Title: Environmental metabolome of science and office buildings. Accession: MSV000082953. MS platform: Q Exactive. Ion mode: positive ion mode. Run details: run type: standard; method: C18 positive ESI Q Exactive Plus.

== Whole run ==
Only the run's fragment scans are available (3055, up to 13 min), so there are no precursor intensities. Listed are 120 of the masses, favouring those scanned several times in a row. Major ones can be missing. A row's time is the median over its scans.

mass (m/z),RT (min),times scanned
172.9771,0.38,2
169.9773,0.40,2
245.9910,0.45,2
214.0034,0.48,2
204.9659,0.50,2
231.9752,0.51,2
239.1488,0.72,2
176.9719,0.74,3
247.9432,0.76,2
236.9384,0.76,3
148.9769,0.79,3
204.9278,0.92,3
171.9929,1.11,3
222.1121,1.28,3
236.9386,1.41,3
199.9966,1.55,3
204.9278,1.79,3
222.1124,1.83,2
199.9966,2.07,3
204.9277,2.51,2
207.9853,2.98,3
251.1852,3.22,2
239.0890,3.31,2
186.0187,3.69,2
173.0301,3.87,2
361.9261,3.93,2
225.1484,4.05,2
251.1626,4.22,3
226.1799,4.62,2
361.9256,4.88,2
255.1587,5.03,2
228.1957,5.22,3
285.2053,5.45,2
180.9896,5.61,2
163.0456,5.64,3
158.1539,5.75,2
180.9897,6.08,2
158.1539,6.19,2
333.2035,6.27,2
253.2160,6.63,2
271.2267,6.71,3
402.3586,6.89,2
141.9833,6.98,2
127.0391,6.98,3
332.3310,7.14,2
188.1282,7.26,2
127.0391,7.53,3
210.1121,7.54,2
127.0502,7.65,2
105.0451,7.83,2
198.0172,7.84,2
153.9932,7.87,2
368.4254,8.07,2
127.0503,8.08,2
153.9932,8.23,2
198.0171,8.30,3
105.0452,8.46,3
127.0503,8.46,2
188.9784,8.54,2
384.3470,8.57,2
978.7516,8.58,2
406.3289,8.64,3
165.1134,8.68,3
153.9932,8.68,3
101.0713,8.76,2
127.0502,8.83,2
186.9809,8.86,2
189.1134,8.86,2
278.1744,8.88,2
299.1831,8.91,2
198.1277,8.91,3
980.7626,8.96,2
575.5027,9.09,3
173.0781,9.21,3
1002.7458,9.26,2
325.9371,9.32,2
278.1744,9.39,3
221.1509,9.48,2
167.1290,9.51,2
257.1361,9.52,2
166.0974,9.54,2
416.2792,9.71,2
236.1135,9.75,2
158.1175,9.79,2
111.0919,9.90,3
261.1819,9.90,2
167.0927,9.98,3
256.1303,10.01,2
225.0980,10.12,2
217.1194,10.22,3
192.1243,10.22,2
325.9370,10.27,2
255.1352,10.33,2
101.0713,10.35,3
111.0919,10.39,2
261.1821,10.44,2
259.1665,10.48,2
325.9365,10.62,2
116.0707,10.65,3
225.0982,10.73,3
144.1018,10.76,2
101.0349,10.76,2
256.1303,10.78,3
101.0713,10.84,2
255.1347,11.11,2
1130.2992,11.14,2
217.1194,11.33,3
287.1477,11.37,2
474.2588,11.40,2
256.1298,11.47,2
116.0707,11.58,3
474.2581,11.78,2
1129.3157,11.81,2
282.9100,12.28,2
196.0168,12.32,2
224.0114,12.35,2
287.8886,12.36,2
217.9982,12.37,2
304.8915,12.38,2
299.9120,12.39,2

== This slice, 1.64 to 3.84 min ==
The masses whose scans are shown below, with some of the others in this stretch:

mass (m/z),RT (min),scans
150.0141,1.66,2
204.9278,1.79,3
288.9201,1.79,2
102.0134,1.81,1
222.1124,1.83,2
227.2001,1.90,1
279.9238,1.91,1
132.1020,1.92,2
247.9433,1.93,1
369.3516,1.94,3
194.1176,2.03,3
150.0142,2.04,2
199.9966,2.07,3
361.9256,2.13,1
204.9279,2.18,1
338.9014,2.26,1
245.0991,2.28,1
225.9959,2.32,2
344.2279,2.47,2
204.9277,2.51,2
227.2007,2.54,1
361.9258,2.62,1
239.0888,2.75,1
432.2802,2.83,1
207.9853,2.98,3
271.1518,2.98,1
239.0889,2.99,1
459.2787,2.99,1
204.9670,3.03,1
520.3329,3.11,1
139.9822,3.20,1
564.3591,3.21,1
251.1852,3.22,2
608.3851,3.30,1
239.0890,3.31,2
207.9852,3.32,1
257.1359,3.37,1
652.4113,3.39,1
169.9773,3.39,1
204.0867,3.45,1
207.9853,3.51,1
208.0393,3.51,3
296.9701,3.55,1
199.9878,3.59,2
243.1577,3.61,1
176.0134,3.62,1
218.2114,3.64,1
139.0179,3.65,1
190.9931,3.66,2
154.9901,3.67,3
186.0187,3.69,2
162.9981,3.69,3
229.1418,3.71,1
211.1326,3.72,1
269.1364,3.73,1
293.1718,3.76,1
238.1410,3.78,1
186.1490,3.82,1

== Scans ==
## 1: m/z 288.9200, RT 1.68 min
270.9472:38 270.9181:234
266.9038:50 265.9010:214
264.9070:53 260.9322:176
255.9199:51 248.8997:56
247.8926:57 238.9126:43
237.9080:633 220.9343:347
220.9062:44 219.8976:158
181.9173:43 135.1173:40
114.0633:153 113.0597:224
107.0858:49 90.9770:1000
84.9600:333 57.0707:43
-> Reads as inorganic or metal-containing ion. Confidence 0.80.

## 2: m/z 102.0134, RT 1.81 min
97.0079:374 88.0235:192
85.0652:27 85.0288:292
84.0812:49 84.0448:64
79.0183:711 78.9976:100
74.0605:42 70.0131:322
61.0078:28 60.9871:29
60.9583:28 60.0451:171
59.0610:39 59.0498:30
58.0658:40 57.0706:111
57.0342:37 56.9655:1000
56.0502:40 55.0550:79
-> No formula scored well. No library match.

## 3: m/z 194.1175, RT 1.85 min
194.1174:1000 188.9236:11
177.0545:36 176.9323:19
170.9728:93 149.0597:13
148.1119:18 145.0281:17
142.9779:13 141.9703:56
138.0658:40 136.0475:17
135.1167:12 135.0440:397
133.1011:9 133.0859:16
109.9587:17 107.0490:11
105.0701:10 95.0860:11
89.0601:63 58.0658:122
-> The ion is C11H16NO2+. Confidence 0.99.
Assigned peaks: 194.1174: C11H16NO2+ (precursor); 148.1119: C10H14N+ loss of CH2O2; 135.0440: C8H7O2+ loss of C3H9N; 58.0658: C3H8N+
Chance of each structure: 4-[2-(methylamino)propyl]benzoic acid, CNC(C)Cc1ccc(C(=O)O)cc1 as [M+H]+, p=0.06; 3,4-Methylenedioxy-N-methylamphetamine (MDMA), CNC(C)Cc1ccc2c(c1)OCO2 as [M+H]+, p=0.06; (4-carboxyphenyl)methyl-trimethylazanium, C[N+](C)(C)Cc1ccc(C(=O)O)cc1 as [M]+, p=0.05; something else, p=0.83

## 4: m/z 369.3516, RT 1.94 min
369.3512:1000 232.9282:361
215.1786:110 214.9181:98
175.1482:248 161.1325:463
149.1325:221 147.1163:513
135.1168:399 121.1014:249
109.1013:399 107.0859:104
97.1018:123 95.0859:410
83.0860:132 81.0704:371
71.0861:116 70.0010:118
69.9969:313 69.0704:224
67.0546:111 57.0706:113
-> The ion is C27H45+. Confidence 1.00. Class: Steroids and steroid derivatives.
Assigned peaks: 369.3512: C27H45+ (precursor); 175.1482: C13H19+; 161.1325: C12H17+; 149.1325: C11H17+; 147.1163: C11H15+; 135.1168: C10H15+; 121.1014: C9H13+; 109.1013: C8H13+; 107.0859: C8H11+; 97.1018: C7H13+; 95.0859: C7H11+; 83.0860: C6H11+; 81.0704: C6H9+; 71.0861: C5H11+; 69.0704: C5H9+; 67.0546: C5H7+; 57.0706: C4H9+
Chance of each structure: Cholestan-3-One, CC(C)CCCC(C)C1CCC2C3CCC4CC(=O)CCC4(C)C3CCC12C as [M+H-H2O]+, p=0.18; 5-beta-cholestan-3-beta,6-beta-diol, CC(C)CCCC(C)C1CCC2C3CC(O)C4CC(O)CCC4(C)C3CCC12C as [M+H-2H2O]+, p=0.07; 5beta-cholestane-3alpha,7alpha-diol, CC(C)CCCC(C)C1CCC2C3C(O)CC4CC(O)CCC4(C)C3CCC12C as [M+H-2H2O]+, p=0.06; 5alpha-Hydroxycholesterol, CC(C)CCCC(C)C1CCC2C3CCC4(O)CC(O)CCC4(C)C3CCC12C as [M+H-2H2O]+, p=0.06; CC(C)CCCC(C)C1CCC2C3CCC4CC(O)CC(O)C4(C)C3CCC12C as [M+H-2H2O]+, p=0.05; something else, p=0.58

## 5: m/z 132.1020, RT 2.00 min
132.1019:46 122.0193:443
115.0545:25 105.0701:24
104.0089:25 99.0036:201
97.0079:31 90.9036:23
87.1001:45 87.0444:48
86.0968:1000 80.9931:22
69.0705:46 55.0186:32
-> Likely formula C6H13NO2 ([M+H]+, ion C6H14NO2+). Confidence 0.98. Class: Carboxylic acids and derivatives.
Assigned peaks: 132.1019: C6H14NO2+ (precursor); 87.0444: C4H7O2+ loss of C2H7N; 86.0968: C5H12N+ loss of CH2O2; 69.0705: C5H9+ loss of CH5NO2
Chance of each structure for C6H13NO2 [M+H]+: Leucine, CC(C)CC(N)C(=O)O, p=0.30; Isoleucine, CCC(C)C(N)C(=O)O, p=0.13; Norleucine, CCCCC(N)C(=O)O, p=0.03; something else, p=0.54

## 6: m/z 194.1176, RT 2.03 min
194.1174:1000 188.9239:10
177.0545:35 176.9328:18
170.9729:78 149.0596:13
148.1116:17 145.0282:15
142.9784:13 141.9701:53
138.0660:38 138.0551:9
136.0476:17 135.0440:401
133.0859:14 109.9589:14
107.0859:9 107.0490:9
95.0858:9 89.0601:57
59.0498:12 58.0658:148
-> The ion is C11H16NO2+. Confidence 1.00.
Assigned peaks: 194.1174: C11H16NO2+ (precursor); 148.1116: C10H14N+ loss of CH2O2; 135.0440: C8H7O2+ loss of C3H9N; 58.0658: C3H8N+
Chance of each structure for C11H16NO2 [M]+: (4-carboxyphenyl)methyl-trimethylazanium, C[N+](C)(C)Cc1ccc(C(=O)O)cc1, p=0.15; something else, p=0.85

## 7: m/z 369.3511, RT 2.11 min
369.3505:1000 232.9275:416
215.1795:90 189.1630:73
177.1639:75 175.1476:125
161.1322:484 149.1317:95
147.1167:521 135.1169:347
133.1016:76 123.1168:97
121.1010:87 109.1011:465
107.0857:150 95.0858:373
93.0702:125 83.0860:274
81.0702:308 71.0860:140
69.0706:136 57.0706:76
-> The ion is C27H45+. Confidence 1.00. Class: Steroids and steroid derivatives.
Assigned peaks: 369.3505: C27H45+ (precursor); 215.1795: C16H23+; 177.1639: C13H21+; 175.1476: C13H19+; 161.1322: C12H17+; 147.1167: C11H15+; 135.1169: C10H15+; 133.1016: C10H13+; 123.1168: C9H15+; 121.1010: C9H13+; 109.1011: C8H13+; 107.0857: C8H11+; 95.0858: C7H11+; 93.0702: C7H9+; 83.0860: C6H11+; 81.0702: C6H9+; 71.0860: C5H11+; 69.0706: C5H9+; 57.0706: C4H9+

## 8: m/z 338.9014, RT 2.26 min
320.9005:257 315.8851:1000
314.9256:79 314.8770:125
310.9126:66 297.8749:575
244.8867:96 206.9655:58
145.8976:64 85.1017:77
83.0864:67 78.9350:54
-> Reads as inorganic or metal-containing ion. Confidence 0.80.

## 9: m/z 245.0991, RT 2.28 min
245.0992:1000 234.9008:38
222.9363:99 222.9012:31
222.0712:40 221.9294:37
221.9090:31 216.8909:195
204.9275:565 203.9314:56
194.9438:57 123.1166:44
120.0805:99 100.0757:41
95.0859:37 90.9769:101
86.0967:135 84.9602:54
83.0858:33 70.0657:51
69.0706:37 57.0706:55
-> Fragments with one fitting formula: 120.0805 C8H10N+, 100.0757 C5H10NO+, 95.0859 C7H11+, 83.0858 C6H11+, 69.0706 C5H9+, 57.0706 C4H9+. No formula scored well. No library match.

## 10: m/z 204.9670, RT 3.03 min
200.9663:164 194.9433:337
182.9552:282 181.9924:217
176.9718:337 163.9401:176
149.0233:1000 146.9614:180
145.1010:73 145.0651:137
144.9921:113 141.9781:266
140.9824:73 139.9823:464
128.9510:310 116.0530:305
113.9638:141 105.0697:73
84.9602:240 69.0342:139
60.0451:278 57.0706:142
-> Mass differences fit CO to 176.9718. No formula scored well. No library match.

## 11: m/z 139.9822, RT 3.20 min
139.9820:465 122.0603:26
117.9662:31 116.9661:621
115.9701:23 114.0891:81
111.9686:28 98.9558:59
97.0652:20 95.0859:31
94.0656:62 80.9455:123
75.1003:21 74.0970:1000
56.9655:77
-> Reads as inorganic or metal-containing ion. Confidence 0.80.

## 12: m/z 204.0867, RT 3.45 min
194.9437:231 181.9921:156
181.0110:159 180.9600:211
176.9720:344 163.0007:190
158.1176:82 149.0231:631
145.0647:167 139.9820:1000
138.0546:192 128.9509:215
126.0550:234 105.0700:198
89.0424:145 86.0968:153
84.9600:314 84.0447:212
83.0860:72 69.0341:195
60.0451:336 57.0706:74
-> Best ion formula, uncertain: C8H14NO5+. This spectrum alone may not be enough to confirm it. Much of the strong signal is not assigned to this ion.

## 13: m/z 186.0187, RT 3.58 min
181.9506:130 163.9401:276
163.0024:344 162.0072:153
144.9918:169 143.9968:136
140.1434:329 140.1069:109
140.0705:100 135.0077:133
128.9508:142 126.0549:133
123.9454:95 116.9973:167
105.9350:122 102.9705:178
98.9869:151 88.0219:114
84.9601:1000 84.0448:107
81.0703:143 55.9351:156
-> Reads as calcium adduct ion (CaC4H8N3O3+). Confidence 0.55.

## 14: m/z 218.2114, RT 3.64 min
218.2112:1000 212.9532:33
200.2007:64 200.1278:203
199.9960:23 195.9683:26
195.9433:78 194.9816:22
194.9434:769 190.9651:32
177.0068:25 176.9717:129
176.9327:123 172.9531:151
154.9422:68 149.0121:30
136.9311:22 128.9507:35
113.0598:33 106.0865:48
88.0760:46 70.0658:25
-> Best ion formula, uncertain: C12H28NO2+. Another ion of the same compound would help confirm this. Much of the strong signal is not assigned to this ion.

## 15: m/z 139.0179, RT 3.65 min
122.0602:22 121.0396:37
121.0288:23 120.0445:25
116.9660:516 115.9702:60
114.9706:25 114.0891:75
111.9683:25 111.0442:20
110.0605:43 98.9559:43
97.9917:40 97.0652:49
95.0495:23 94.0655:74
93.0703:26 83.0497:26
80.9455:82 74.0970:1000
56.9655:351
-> No formula scored well. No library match.

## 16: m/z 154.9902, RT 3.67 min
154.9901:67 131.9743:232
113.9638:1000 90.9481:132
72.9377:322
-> Reads as inorganic or metal-containing ion. Confidence 0.80.

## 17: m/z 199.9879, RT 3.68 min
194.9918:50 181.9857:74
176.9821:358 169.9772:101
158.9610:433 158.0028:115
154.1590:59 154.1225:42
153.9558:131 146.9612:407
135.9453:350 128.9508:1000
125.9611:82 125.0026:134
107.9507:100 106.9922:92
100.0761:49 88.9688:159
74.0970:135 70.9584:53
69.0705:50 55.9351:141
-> Reads as inorganic or metal-containing ion. Confidence 0.80.

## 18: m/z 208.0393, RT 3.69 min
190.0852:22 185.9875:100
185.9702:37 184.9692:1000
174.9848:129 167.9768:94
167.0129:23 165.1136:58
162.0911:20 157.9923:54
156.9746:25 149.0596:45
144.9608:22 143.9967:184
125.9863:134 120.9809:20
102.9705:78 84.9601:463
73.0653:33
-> Reads as calcium adduct ion (CaC7H10N3O2+). Confidence 0.66.

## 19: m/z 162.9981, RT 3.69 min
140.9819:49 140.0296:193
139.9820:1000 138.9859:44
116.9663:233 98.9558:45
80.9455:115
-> Reads as inorganic or metal-containing ion. Confidence 0.80.

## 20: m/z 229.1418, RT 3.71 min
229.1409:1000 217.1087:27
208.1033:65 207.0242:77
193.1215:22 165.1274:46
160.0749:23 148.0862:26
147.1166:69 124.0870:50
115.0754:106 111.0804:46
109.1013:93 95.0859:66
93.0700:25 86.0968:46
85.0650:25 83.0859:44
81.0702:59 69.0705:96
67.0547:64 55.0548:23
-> Possibly a dimer of the ion at 115.0754. Mass differences fit 2 H2O to 193.1215. Fragments with one fitting formula: 165.1274 C11H17O+, 124.0870 C6H10N3+, 115.0754 C6H11O2+, 111.0804 C7H11O+, 109.1013 C8H13+, 95.0859 C7H11+, 93.0700 C7H9+, 86.0968 C5H12N+, 85.0650 C5H9O+, 81.0702 C6H9+. No formula scored well. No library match.

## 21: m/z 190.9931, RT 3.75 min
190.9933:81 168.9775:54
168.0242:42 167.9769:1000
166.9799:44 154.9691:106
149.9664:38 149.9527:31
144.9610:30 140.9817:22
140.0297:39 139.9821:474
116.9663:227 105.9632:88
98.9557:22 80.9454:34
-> Reads as inorganic or metal-containing ion. Confidence 0.80.

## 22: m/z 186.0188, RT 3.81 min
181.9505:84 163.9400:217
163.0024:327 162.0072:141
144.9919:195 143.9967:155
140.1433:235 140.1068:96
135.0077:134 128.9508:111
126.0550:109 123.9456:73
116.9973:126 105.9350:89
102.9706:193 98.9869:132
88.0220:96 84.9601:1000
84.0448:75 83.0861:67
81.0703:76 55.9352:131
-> Reads as calcium adduct ion (CaC4H8N3O3+). Confidence 0.55.

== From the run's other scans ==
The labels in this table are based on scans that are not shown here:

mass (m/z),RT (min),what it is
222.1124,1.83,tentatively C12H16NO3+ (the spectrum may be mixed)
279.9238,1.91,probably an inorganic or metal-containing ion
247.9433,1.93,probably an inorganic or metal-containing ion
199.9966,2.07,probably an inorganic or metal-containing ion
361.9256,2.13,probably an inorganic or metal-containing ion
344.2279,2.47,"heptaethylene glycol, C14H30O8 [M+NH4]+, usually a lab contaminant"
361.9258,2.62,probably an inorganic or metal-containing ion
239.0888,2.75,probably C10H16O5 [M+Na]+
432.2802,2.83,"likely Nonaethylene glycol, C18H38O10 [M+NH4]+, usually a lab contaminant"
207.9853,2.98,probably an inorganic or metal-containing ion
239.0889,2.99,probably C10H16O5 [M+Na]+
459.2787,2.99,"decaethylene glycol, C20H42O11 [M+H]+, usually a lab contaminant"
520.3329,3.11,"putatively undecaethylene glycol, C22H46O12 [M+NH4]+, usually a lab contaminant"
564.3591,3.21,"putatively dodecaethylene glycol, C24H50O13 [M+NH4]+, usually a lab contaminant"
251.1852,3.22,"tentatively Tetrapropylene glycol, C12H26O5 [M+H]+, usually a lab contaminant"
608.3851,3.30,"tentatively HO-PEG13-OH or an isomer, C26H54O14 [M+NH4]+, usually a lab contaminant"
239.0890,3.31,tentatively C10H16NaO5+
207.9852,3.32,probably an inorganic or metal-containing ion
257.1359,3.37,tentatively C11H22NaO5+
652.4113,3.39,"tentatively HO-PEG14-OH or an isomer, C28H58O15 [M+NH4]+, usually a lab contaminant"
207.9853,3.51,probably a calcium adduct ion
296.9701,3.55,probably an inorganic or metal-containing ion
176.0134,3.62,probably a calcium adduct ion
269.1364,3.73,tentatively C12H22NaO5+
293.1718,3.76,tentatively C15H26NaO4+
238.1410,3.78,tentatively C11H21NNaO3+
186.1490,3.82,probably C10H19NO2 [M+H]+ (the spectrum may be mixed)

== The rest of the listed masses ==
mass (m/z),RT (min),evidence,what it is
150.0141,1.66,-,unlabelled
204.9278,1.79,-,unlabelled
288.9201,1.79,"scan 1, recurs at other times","probably an inorganic or metal-containing ion (perhaps background, or a peak's tail)"
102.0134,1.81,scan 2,unlabelled
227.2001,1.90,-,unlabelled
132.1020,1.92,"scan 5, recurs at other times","probably C6H13NO2 [M+H]+ (perhaps background, or a peak's tail)"
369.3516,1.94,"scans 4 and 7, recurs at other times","C27H45+ (perhaps background, or a peak's tail)"
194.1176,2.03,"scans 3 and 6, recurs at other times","C11H16NO2+ (perhaps background, or a peak's tail)"
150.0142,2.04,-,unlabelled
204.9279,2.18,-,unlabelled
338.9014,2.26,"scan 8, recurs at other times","probably an inorganic or metal-containing ion (perhaps background, or a peak's tail)"
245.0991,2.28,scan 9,unlabelled
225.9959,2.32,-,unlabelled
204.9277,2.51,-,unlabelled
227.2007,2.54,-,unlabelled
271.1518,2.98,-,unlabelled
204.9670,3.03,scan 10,unlabelled
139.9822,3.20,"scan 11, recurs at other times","probably an inorganic or metal-containing ion (perhaps background, or a peak's tail)"
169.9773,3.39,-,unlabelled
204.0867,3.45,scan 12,tentatively C8H14NO5+ (the spectrum may be mixed)
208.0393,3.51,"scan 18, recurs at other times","probably a calcium adduct ion (perhaps background, or a peak's tail)"
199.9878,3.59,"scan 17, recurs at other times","probably an inorganic or metal-containing ion (perhaps background, or a peak's tail)"
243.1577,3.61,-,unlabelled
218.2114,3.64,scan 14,tentatively C12H28NO2+ (the spectrum may be mixed)
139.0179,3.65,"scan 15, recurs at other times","unlabelled (perhaps background, or a peak's tail)"
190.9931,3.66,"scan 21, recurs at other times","probably an inorganic or metal-containing ion (perhaps background, or a peak's tail)"
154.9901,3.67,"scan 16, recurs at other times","probably an inorganic or metal-containing ion (perhaps background, or a peak's tail)"
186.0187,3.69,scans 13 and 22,probably a calcium adduct ion
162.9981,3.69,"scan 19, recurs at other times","probably an inorganic or metal-containing ion (perhaps background, or a peak's tail)"
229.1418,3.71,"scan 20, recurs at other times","unlabelled (perhaps background, or a peak's tail)"
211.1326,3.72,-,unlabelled